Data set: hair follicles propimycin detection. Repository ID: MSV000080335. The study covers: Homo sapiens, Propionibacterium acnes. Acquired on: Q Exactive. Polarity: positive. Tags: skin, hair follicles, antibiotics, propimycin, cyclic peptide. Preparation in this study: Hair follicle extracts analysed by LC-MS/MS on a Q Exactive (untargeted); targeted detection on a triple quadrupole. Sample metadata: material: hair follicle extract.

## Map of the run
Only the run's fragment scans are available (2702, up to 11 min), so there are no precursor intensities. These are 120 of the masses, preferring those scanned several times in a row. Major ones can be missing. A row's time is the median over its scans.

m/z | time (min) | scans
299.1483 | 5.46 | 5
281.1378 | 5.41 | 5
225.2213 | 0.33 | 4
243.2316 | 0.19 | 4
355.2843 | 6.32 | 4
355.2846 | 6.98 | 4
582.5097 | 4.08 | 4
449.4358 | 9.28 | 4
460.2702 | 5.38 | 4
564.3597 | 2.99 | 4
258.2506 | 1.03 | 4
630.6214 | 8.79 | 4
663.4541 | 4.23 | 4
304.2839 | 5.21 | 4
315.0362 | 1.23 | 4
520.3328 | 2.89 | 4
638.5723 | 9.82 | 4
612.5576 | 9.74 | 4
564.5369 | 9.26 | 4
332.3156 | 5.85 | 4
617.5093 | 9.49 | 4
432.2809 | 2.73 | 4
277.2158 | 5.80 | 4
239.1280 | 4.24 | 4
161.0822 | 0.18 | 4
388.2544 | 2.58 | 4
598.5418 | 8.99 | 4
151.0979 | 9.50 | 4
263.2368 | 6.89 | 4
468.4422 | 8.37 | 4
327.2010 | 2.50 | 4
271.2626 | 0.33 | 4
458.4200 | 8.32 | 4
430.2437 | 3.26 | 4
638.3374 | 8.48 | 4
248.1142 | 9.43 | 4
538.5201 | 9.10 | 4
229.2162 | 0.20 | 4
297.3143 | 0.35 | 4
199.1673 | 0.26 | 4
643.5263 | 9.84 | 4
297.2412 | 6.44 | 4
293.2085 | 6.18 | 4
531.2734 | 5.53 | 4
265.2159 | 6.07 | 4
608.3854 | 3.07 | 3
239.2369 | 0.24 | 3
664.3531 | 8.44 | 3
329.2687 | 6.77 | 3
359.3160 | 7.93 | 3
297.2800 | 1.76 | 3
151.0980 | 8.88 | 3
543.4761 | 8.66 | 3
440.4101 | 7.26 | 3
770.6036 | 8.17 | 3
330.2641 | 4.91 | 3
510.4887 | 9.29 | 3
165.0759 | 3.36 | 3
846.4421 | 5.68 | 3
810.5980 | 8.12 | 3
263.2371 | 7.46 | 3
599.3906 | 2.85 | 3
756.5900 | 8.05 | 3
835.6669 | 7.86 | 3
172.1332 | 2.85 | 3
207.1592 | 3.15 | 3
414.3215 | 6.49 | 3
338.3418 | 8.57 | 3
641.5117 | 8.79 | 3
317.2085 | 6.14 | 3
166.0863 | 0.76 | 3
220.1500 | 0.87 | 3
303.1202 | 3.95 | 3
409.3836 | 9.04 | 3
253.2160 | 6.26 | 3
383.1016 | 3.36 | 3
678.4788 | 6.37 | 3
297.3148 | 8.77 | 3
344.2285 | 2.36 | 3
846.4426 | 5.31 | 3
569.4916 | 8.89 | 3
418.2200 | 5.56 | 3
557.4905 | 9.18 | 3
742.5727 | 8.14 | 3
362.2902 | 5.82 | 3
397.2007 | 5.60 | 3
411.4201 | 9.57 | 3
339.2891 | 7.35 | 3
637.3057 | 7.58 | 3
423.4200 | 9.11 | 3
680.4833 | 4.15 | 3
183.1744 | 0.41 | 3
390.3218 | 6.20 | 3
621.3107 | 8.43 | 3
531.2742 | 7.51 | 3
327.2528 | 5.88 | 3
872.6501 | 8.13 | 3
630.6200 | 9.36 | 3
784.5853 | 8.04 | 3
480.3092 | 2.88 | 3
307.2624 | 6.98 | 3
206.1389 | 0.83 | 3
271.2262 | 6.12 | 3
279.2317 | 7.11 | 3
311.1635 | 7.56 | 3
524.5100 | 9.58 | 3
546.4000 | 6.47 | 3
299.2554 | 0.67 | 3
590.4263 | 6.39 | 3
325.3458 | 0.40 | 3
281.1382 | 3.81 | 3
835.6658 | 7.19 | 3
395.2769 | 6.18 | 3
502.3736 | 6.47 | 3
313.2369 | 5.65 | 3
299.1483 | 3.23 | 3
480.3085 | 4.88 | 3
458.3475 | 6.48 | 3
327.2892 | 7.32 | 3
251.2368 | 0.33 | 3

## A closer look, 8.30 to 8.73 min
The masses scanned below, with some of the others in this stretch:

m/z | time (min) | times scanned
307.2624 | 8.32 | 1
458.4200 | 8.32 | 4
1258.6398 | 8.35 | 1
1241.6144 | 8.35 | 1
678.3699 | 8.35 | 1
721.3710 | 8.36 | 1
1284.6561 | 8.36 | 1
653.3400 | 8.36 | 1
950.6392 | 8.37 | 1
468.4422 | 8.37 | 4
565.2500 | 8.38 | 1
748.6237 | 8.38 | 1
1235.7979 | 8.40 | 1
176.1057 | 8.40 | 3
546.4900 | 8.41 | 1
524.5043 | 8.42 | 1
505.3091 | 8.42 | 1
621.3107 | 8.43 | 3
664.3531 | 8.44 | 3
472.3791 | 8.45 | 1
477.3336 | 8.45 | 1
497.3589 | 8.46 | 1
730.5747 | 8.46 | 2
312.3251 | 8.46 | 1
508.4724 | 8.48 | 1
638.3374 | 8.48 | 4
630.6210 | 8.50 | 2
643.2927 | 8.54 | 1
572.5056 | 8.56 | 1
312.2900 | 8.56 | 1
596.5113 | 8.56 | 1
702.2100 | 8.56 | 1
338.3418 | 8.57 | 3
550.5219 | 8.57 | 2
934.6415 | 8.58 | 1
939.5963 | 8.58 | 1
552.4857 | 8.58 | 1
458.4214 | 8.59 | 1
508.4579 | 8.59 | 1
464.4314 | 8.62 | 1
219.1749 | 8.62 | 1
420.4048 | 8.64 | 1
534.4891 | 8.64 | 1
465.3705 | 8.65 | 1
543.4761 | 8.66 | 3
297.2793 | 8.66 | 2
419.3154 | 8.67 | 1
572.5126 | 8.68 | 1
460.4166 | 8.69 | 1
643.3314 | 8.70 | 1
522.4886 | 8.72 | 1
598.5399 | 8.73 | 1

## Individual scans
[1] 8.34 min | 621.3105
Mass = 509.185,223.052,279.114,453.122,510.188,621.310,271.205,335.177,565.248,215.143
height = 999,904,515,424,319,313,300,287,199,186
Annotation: Likely formula C33H50O7P2 ([M+H]+, ion C33H51O7P2+). Confidence 0.94. Likely class: Benzene and substituted derivatives.
Peak formulas, by exact mass: 621.310 = C33H51O7P2+ (precursor); 565.248 = C29H43O7P2+ (C4H8 lost); 509.185 = C25H35O7P2+ (C8H16 lost); 453.122 = C21H27O7P2+ (C12H24 lost); 279.114 = C15H20O3P+; 271.205 = C19H27O+; 223.052 = C11H12O3P+; 215.143 = C15H19O+

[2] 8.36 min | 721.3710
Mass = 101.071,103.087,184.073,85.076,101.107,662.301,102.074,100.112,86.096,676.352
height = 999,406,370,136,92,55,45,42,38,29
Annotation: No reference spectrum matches. No confident formula. Low-mass fragments fit 103.087 C4H11N2O+, 101.107 C5H13N2+, 101.071 C4H9N2O+, 85.076 C4H9N2+.

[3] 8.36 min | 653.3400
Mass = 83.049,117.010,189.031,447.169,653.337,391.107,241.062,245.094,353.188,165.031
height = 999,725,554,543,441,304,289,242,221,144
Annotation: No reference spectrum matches. No confident formula. Low-mass fragments fit 83.049 C5H7O+.

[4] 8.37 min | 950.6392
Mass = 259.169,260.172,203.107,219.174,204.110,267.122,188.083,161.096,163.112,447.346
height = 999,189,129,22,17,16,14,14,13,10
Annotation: Best ion formula, uncertain: C56H88NO11+. Confidence 0.51.
Peak formulas, by exact mass: 259.169 = C17H23O2+; 203.107 = C13H15O2+

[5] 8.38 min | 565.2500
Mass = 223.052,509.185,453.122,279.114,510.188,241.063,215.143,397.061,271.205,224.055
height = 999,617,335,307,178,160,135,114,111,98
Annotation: Best ion formula, uncertain: C29H43O7P2+. Confidence 0.58.
Peak formulas, by exact mass: 509.185 = C25H35O7P2+ (C4H8 lost); 453.122 = C21H27O7P2+ (C8H16 lost); 397.061 = C17H19O7P2+ (C12H24 lost); 279.114 = C15H20O3P+; 271.205 = C19H27O+; 241.063 = C11H14O4P+; 223.052 = C11H12O3P+; 215.143 = C15H19O+

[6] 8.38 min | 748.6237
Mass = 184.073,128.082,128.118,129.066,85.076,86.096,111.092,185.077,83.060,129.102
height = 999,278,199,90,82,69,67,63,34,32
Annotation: Level 3: PC O-34:0 | C42H86NO7P | [M+H]+. Sum composition; the individual chains are not resolved.
Peak formulas, by exact mass: 184.073 = C5H15NO4P+; 86.096 = C5H12N+

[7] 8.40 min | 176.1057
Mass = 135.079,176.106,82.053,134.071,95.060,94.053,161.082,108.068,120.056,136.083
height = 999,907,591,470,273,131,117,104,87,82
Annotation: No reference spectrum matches. No confident formula. Low-mass fragments fit 134.071 C7H8N3+, 120.056 C6H6N3+.

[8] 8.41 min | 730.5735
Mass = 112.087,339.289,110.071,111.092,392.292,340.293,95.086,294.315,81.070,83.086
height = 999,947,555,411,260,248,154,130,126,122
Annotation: Ion formula C41H81NO7P+; adduct and structure open.

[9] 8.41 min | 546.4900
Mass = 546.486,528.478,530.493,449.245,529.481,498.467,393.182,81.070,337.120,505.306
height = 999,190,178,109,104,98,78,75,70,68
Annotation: Best ion formula, uncertain: C35H64NO3+. A better scan would help confirm this.

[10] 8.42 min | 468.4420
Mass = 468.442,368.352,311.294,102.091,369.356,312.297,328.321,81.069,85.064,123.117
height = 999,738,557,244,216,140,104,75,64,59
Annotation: [M+H]+ of C29H57NO3; a weak lead is CCCCCCCCCCCCCCCCCC(=O)OCCN1C(C)(C)CC(O)CC1(C)C or something close to it. Confidence 0.61. Likely class: Fatty Acyls.
Peak formulas, by exact mass: 468.442 = C29H58NO3+ (precursor); 368.352 = C23H46NO2+ (C6H12O lost); 328.321 = C20H42NO2+ (C9H16O lost); 311.294 = C20H39O2+ (C9H19NO lost); 102.091 = C5H12NO+; 85.064 = C5H9O+; 81.069 = C6H9+

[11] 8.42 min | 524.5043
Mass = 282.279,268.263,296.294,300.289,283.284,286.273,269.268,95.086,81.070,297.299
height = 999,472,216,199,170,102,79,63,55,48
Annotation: Ion formula C33H66NO3+; adduct and structure open. Confidence 0.98.
Peak formulas, by exact mass: 300.289 = C18H38NO2+; 296.294 = C19H38NO+; 286.273 = C17H36NO2+; 282.279 = C18H36NO+; 268.263 = C17H34NO+; 95.086 = C7H11+; 81.070 = C6H9+

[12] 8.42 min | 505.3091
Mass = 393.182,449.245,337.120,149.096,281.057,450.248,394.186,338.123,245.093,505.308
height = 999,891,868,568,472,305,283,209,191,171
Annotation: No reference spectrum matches. No confident formula. Neutral losses: C4H8 to 449.245.

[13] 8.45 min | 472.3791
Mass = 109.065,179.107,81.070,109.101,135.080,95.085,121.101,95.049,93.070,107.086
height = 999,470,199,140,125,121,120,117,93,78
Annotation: Likely formula C30H46O3 ([M+NH4]+, ion C30H50NO3+). Confidence 0.87.
Peak formulas, by exact mass: 179.107 = C11H15O2+; 135.080 = C9H11O+; 109.101 = C8H13+; 109.065 = C7H9O+; 107.086 = C8H11+; 95.085 = C7H11+; 95.049 = C6H7O+; 93.070 = C7H9+; 81.070 = C6H9+

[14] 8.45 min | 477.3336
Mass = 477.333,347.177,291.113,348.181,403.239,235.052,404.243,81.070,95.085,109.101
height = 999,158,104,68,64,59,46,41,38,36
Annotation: Appears at about the same time as scan 13, and together they fit one molecule, C30H46O3, as [M+NH4]+ there and [M+Na]+ here. So this ion is probably C30H46NaO3+.

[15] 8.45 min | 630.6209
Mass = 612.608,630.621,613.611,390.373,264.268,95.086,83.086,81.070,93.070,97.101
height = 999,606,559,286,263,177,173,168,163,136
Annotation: Best ion formula, uncertain: C42H80NO2+. A better scan would help confirm this. Confidence 0.62.
Peak formulas, by exact mass: 630.621 = C42H80NO2+ (precursor); 612.608 = C42H78NO+ (H2O lost); 390.373 = C26H48NO+; 264.268 = C18H34N+; 97.101 = C7H13+; 95.086 = C7H11+; 93.070 = C7H9+; 83.086 = C6H11+; 81.070 = C6H9+

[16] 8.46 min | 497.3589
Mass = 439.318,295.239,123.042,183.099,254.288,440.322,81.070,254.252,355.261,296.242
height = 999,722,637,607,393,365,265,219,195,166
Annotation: Likely formula C30H50O4 ([M+Na]+, ion C30H50NaO4+). A better scan would help confirm this. Confidence 0.80.
Peak formulas, by exact mass: 439.318 = C27H44NaO3+ (C3H6O lost); 355.261 = C22H36NaO2+ (C8H14O2 lost); 183.099 = C8H16NaO3+; 123.042 = C5H8NaO2+; 81.070 = C6H9+

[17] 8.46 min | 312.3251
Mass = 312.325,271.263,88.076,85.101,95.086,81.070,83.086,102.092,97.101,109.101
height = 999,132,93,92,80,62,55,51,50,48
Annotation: Best ion formula, uncertain: C20H42NO+. May be an in-source fragment. Confidence 0.62.
Peak formulas, by exact mass: 312.325 = C20H42NO+ (precursor); 109.101 = C8H13+; 102.092 = C5H12NO+; 97.101 = C7H13+; 95.086 = C7H11+; 88.076 = C4H10NO+; 85.101 = C6H13+; 83.086 = C6H11+; 81.070 = C6H9+

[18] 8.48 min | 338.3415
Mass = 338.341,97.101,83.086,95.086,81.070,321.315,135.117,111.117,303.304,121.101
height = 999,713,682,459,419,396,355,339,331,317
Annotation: Likely formula C22H43NO ([M+H]+, ion C22H44NO+). Confidence 0.98. Likely class: Fatty Acyls.
Peak formulas, by exact mass: 338.341 = C22H44NO+ (precursor); 321.315 = C22H41O+ (NH3 lost); 303.304 = C22H39+ (H2O + NH3 lost); 111.117 = C8H15+; 97.101 = C7H13+; 95.086 = C7H11+; 83.086 = C6H11+; 81.070 = C6H9+

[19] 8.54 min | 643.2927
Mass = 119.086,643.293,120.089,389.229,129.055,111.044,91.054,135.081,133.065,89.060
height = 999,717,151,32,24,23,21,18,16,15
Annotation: [M+Na]+ of C33H50O7P2; best candidate, uncertain: CC(C)(C)c1ccc(OP2OCC3(CO2)COP(=O)(Oc2ccc(C(C)(C)C)cc2C(C)(C)C)OC3)c(C(C)(C)C)c1. Another ion of the same compound would help confirm this. Confidence 0.50.
Peak formulas, by exact mass: 643.293 = C33H50NaO7P2+ (precursor); 119.086 = C9H11+

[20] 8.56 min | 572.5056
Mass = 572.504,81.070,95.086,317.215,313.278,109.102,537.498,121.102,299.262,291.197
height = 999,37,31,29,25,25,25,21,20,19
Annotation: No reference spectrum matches. No confident formula. Low-mass fragments fit 109.102 C8H13+, 95.086 C7H11+, 81.070 C6H9+.

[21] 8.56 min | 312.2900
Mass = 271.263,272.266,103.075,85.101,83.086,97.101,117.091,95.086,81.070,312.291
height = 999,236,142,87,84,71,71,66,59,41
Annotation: Best ion formula, uncertain: C19H38NO2+. Confidence 0.70.
Peak formulas, by exact mass: 312.291 = C19H38NO2+ (precursor); 271.263 = C17H35O2+ (C2H3N lost); 117.091 = C6H13O2+ (C13H25N lost); 103.075 = C5H11O2+; 97.101 = C7H13+; 95.086 = C7H11+; 85.101 = C6H13+; 83.086 = C6H11+; 81.070 = C6H9+

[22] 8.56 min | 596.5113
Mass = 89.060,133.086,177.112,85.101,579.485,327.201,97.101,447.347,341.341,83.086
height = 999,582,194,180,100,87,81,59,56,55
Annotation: Likely formula C32H66O8 ([M+NH4]+, ion C32H70NO8+). Confidence 0.96.
Candidates for C32H66O8 [M+NH4]+, with the chance of each: CCCCCCCCCCCCCCCCCCOCCOCCOCCOCCOCCOCCOCCO: 51%; something else: 49%
Peak formulas, by exact mass: 579.485 = C32H67O8+ (NH3 lost); 327.201 = C14H31O8+; 97.101 = C7H13+; 85.101 = C6H13+; 83.086 = C6H11+

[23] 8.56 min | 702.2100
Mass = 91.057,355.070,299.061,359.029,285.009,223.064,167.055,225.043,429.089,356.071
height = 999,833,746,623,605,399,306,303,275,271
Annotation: Reads as siloxane background ion. Confidence 0.95.

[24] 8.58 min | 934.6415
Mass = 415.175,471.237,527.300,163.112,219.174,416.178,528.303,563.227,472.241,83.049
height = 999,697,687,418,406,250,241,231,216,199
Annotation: Likely CC(C)(C)c1cc(CCC(=O)OCC(CO)(COC(=O)CCc2cc(C(C)(C)C)c(O)c(C(C)(C)C)c2)COC(=O)CCc2cc(C(C)(C)C)c(O)c(C(C)(C)C)c2)cc(C(C)(C)C)c1O (C56H84O10, [M+NH4]+). Confidence 0.75.
Candidates for C56H84O10 [M+NH4]+, with the chance of each: CC(C)(C)c1cc(CCC(=O)OCC(CO)(COC(=O)CCc2cc(C(C)(C)C)c(O)c(C(C)(C)C)c2)COC(=O)CCc2cc(C(C)(C)C)c(O)c(C(C)(C)C)c2)cc(C(C)(C)C)c1O: 75%; something else: 25%
Peak formulas, by exact mass: 527.300 = C31H43O7+; 471.237 = C27H35O7+; 415.175 = C23H27O7+; 219.174 = C15H23O+ from *Cc1cc(C(C)(C)C)c(O)c(C(C)(C)C)c1; 163.112 = C11H15O+; 83.049 = C5H7O+

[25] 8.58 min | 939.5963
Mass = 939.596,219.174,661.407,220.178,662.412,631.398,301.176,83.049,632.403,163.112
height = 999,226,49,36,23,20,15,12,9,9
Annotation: Appears at about the same time as scan 24, and together they fit one molecule, C56H84O10, as [M+NH4]+ there and [M+Na]+ here. [M+Na]+ of C56H84O10; best candidate, uncertain: CC(C)(C)c1cc(CCC(=O)OCC(CO)(COC(=O)CCc2cc(C(C)(C)C)c(O)c(C(C)(C)C)c2)COC(=O)CCc2cc(C(C)(C)C)c(O)c(C(C)(C)C)c2)cc(C(C)(C)C)c1O. Confidence 0.67.
Candidates for C56H84O10 [M+Na]+, with the chance of each: CC(C)(C)c1cc(CCC(=O)OCC(CO)(COC(=O)CCc2cc(C(C)(C)C)c(O)c(C(C)(C)C)c2)COC(=O)CCc2cc(C(C)(C)C)c(O)c(C(C)(C)C)c2)cc(C(C)(C)C)c1O: 67%; something else: 33%
Peak formulas, by exact mass: 939.596 = C56H84NaO10+ (precursor); 301.176 = C17H26NaO3+; 219.174 = C15H23O+; 83.049 = C5H7O+

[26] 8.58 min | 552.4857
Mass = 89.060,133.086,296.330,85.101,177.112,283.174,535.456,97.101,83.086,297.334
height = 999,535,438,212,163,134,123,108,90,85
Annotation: Ion formula C30H66NO7+; adduct and structure open. Confidence 0.97.
Peak formulas, by exact mass: 535.456 = C30H63O7+ (NH3 lost); 296.330 = C20H42N+; 283.174 = C12H27O7+; 97.101 = C7H13+; 85.101 = C6H13+; 83.086 = C6H11+

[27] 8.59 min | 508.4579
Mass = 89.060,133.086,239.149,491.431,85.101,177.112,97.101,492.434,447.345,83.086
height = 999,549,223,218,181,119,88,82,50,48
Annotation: [M+NH4]+ of C28H58O6; a weak lead is 2-[2-[2-[2-(2-octadecoxyethoxy)ethoxy]ethoxy]ethoxy]ethanol, CCCCCCCCCCCCCCCCCCOCCOCCOCCOCCOCCO or something close to it. Confidence 0.59.
Peak formulas, by exact mass: 491.431 = C28H59O6+ (NH3 lost); 239.149 = C10H23O6+; 97.101 = C7H13+; 85.101 = C6H13+; 83.086 = C6H11+

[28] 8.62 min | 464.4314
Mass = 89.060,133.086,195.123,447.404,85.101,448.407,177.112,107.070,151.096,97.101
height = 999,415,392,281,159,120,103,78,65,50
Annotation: [M+NH4]+ of C26H54O5; a weak lead is 2-[2-[2-(2-octadecoxyethoxy)ethoxy]ethoxy]ethanol, CCCCCCCCCCCCCCCCCCOCCOCCOCCOCCO or something close to it. Confidence 0.69. Likely class: Organooxygen compounds.
Peak formulas, by exact mass: 447.404 = C26H55O5+ (NH3 lost); 195.123 = C8H19O5+; 151.096 = C6H15O4+; 107.070 = C4H11O3+; 97.101 = C7H13+; 85.101 = C6H13+

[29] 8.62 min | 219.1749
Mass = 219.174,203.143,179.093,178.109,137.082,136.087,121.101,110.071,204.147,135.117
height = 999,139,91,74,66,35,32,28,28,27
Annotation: Best ion formula, uncertain: C15H23O+.

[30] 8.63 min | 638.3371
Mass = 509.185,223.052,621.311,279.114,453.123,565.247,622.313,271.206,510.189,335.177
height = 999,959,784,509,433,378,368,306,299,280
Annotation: Appears at about the same time as scan 19, and together they fit one molecule, C33H50O7P2, as [M+Na]+ there and [M+NH4]+ here. [M+NH4]+ of C33H50O7P2; best candidate, uncertain: CC(C)(C)c1ccc(OP2OCC3(CO2)COP(=O)(Oc2ccc(C(C)(C)C)cc2C(C)(C)C)OC3)c(C(C)(C)C)c1. Confidence 0.53.
Candidates for C33H50O7P2 [M+NH4]+, with the chance of each: CC(C)(C)c1ccc(OP2OCC3(CO2)COP(=O)(Oc2ccc(C(C)(C)C)cc2C(C)(C)C)OC3)c(C(C)(C)C)c1: 53%; something else: 47%
Peak formulas, by exact mass: 621.311 = C33H51O7P2+ (NH3 lost); 565.247 = C29H43O7P2+ (C4H11N lost); 509.185 = C25H35O7P2+ (C8H19N lost); 453.123 = C21H27O7P2+ (C12H27N lost); 335.177 = C19H28O3P+; 279.114 = C15H20O3P+; 271.206 = C19H27O+; 223.052 = C11H12O3P+

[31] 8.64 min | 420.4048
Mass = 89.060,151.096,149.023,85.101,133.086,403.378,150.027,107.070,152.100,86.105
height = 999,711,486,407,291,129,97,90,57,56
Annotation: [M+NH4]+ of C24H50O4; a weak lead is 2-[2-(2-octadecoxyethoxy)ethoxy]ethanol, CCCCCCCCCCCCCCCCCCOCCOCCOCCO or something close to it. Confidence 0.63.
Peak formulas, by exact mass: 403.378 = C24H51O4+ (NH3 lost); 151.096 = C6H15O4+; 107.070 = C4H11O3+; 85.101 = C6H13+

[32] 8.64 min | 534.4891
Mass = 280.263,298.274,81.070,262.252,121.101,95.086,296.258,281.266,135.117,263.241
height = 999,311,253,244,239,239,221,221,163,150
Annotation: Ion formula C34H64NO3+; adduct and structure open. Confidence 0.97.
Peak formulas, by exact mass: 298.274 = C18H36NO2+; 296.258 = C18H34NO2+; 280.263 = C18H34NO+; 262.252 = C18H32N+; 95.086 = C7H11+; 81.070 = C6H9+

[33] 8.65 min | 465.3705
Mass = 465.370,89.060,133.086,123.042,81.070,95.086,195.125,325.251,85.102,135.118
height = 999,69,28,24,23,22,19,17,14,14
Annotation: Likely formula C30H50O2 ([M+Na]+, ion C30H50NaO2+). Confidence 0.87. Likely class: Prenol lipids. Another ion of the same compound would help confirm this.
Peak formulas, by exact mass: 465.370 = C30H50NaO2+ (precursor); 123.042 = C5H8NaO2+; 95.086 = C7H11+; 85.102 = C6H13+; 81.070 = C6H9+

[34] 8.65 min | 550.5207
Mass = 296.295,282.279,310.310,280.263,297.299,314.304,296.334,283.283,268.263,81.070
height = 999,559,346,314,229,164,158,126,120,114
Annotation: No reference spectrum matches. Tentative formulas, best first: C35H68NO3+ 0.52. If right, neutral C35H67NO3, [M+H]+. If C35H68NO3+: fragments: 314.304 C19H40NO2+, 310.310 C20H40NO+, 296.295 C19H38NO+, 282.279 C18H36NO+, 280.263 C18H34NO+, 268.263 C17H34NO+, 81.070 C6H9+.

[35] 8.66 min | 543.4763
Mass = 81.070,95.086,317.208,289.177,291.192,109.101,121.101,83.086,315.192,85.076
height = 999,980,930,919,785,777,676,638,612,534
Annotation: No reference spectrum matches. No confident formula. Low-mass fragments fit 109.101 C8H13+, 95.086 C7H11+, 85.076 C4H9N2+, 83.086 C6H11+, 81.070 C6H9+.

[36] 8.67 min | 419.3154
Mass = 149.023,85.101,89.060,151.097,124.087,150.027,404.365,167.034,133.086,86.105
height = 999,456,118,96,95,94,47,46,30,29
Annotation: Likely formula C26H42O4 ([M+H]+, ion C26H43O4+). Confidence 0.94.
Candidates for C26H42O4 [M+H]+, with the chance of each: Diisononyl phthalate, CC(C)CCCCCCOC(=O)c1ccccc1C(=O)OCCCCCCC(C)C: 35%; something else: 65%
Peak formulas, by exact mass: 167.034 = C8H7O4+; 151.097 = C6H15O4+; 149.023 = C8H5O3+; 85.101 = C6H13+

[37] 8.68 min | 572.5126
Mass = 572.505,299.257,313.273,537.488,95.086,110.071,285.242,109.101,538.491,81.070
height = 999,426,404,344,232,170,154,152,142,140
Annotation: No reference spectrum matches. No confident formula. Low-mass fragments fit 109.101 C8H13+, 95.086 C7H11+, 81.070 C6H9+.

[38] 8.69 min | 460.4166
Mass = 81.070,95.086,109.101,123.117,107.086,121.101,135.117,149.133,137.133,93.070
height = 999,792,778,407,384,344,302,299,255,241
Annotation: Appears at about the same time as scan 33, and the two masses fit one molecule, C30H50O2, as [M+Na]+ there and [M+NH4]+ here. So this ion is probably C30H54NO2+.
Candidates for C30H50O2 [M+NH4]+, with the chance of each: diepoxysqualene, CC(=CCCC=C(C)CCC=C(C)CCC1OC1(C)C)CCC=C(C)CCC1OC1(C)C: 20%; CC(=CCCC=C(C)CCC1OC1(C)C)CCC=C(C)CCC=C(C)CCC1OC1(C)C: 3%; something else: 77%
Peak formulas, by exact mass: 137.133 = C10H17+; 109.101 = C8H13+; 107.086 = C8H11+; 95.086 = C7H11+; 93.070 = C7H9+; 81.070 = C6H9+

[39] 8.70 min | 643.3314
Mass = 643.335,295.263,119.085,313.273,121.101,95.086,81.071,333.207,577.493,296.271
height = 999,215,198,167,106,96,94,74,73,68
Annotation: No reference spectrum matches. No confident formula. Low-mass fragments fit 119.085 C9H11+, 95.086 C7H11+, 81.071 C6H9+.

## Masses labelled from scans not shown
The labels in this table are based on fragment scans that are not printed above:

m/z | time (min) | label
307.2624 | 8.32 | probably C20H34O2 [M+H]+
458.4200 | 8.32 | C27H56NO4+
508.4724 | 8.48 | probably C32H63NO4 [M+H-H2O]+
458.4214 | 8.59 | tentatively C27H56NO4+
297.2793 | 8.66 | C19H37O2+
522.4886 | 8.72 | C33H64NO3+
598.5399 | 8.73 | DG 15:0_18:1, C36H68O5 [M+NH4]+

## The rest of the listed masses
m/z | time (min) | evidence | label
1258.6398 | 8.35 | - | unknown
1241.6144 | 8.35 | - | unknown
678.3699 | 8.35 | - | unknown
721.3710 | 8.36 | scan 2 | unknown
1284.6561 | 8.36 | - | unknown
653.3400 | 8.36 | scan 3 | unknown
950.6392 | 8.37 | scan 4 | tentatively C56H88NO11+
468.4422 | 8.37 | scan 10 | tentatively CCCCCCCCCCCCCCCCCC(=O)OCCN1C(C)(C)CC(O)CC1(C)C or an isomer, C29H57NO3 [M+H]+, usually a lab contaminant
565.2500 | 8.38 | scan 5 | tentatively C29H43O7P2+
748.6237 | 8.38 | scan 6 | PC O-34:0, C42H86NO7P [M+H]+
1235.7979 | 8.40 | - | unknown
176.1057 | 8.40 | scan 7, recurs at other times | unknown (perhaps background, or a peak's tail)
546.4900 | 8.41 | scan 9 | tentatively C35H64NO3+
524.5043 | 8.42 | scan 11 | C33H66NO3+
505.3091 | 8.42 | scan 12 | unknown
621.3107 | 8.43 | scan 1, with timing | probably [M+H]+ of the molecule that gives 638.3374 (C33H50O7P2), usually a lab contaminant
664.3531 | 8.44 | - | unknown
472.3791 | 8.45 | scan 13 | probably C30H46O3 [M+NH4]+
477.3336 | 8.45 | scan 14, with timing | probably [M+Na]+ of the molecule that gives 472.3791 (C30H46O3)
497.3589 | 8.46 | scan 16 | probably C30H50O4 [M+Na]+
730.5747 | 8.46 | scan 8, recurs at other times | probably C41H81NO7P+ (perhaps background, or a peak's tail)
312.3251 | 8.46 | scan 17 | tentatively C20H42NO+
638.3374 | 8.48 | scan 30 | tentatively CC(C)(C)c1ccc(OP2OCC3(CO2)COP(=O)(Oc2ccc(C(C)(C)C)cc2C(C)(C)C)OC3)c(C(C)(C)C)c1, C33H50O7P2 [M+NH4]+, usually a lab contaminant
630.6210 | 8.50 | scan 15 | tentatively C42H80NO2+
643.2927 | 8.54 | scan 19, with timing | probably [M+Na]+ of the molecule that gives 638.3374 (C33H50O7P2), usually a lab contaminant
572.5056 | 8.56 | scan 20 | unknown
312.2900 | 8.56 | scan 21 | tentatively C19H38NO2+
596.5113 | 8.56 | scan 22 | probably C32H66O8 [M+NH4]+, in a PEG-type series, so probably a contaminant
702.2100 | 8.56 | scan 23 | probably a siloxane background ion
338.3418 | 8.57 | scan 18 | probably C22H43NO [M+H]+
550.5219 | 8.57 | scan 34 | unknown
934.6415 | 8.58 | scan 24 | likely CC(C)(C)c1cc(CCC(=O)OCC(CO)(COC(=O)CCc2cc(C(C)(C)C)c(O)c(C(C)(C)C)c2)COC(=O)CCc2cc(C(C)(C)C)c(O)c(C(C)(C)C)c2)cc(C(C)(C)C)c1O, C56H84O10 [M+NH4]+, usually a lab contaminant
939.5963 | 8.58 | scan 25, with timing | probably [M+Na]+ of the molecule that gives 934.6415 (C56H84O10), usually a lab contaminant
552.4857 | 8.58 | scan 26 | C30H66NO7+, in a PEG-type series, so probably a contaminant
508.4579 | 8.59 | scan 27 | tentatively 2-[2-[2-[2-(2-octadecoxyethoxy)ethoxy]ethoxy]ethoxy]ethanol or an isomer, C28H58O6 [M+NH4]+, usually a lab contaminant
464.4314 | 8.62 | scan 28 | tentatively 2-[2-[2-(2-octadecoxyethoxy)ethoxy]ethoxy]ethanol or an isomer, C26H54O5 [M+NH4]+, usually a lab contaminant
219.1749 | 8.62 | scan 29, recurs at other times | tentatively C15H23O+ (perhaps background, or a peak's tail)
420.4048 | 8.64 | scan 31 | tentatively 2-[2-(2-octadecoxyethoxy)ethoxy]ethanol or an isomer, C24H50O4 [M+NH4]+, usually a lab contaminant
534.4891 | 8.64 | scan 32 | C34H64NO3+
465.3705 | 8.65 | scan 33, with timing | probably [M+Na]+ of the molecule that gives 460.4166 (C30H50O2)
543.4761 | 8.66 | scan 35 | unknown
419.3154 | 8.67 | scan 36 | probably C26H42O4 [M+H]+
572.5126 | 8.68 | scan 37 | unknown
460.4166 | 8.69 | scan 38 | probably C30H50O2 [M+NH4]+
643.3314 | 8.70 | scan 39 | unknown

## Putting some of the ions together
- At 8.45 min, 2 masses probably come from one molecule, C30H46O3: 472.3791 [M+NH4]+ and 477.3336 [M+Na]+.
- At 8.48 min, 3 masses probably come from one molecule, tentatively CC(C)(C)c1ccc(OP2OCC3(CO2)COP(=O)(Oc2ccc(C(C)(C)C)cc2C(C)(C)C)OC3)c(C(C)(C)C)c1 (C33H50O7P2), usually a lab contaminant: 638.3374 [M+NH4]+, 621.3107 [M+H]+ and 643.2927 [M+Na]+.
- At 8.58 min, 2 masses probably come from one molecule, likely CC(C)(C)c1cc(CCC(=O)OCC(CO)(COC(=O)CCc2cc(C(C)(C)C)c(O)c(C(C)(C)C)c2)COC(=O)CCc2cc(C(C)(C)C)c(O)c(C(C)(C)C)c2)cc(C(C)(C)C)c1O (C56H84O10), usually a lab contaminant: 934.6415 [M+NH4]+ and 939.5963 [M+Na]+.
- At 8.69 min, 2 masses probably come from one molecule, C30H50O2: 460.4166 [M+NH4]+ and 465.3705 [M+Na]+.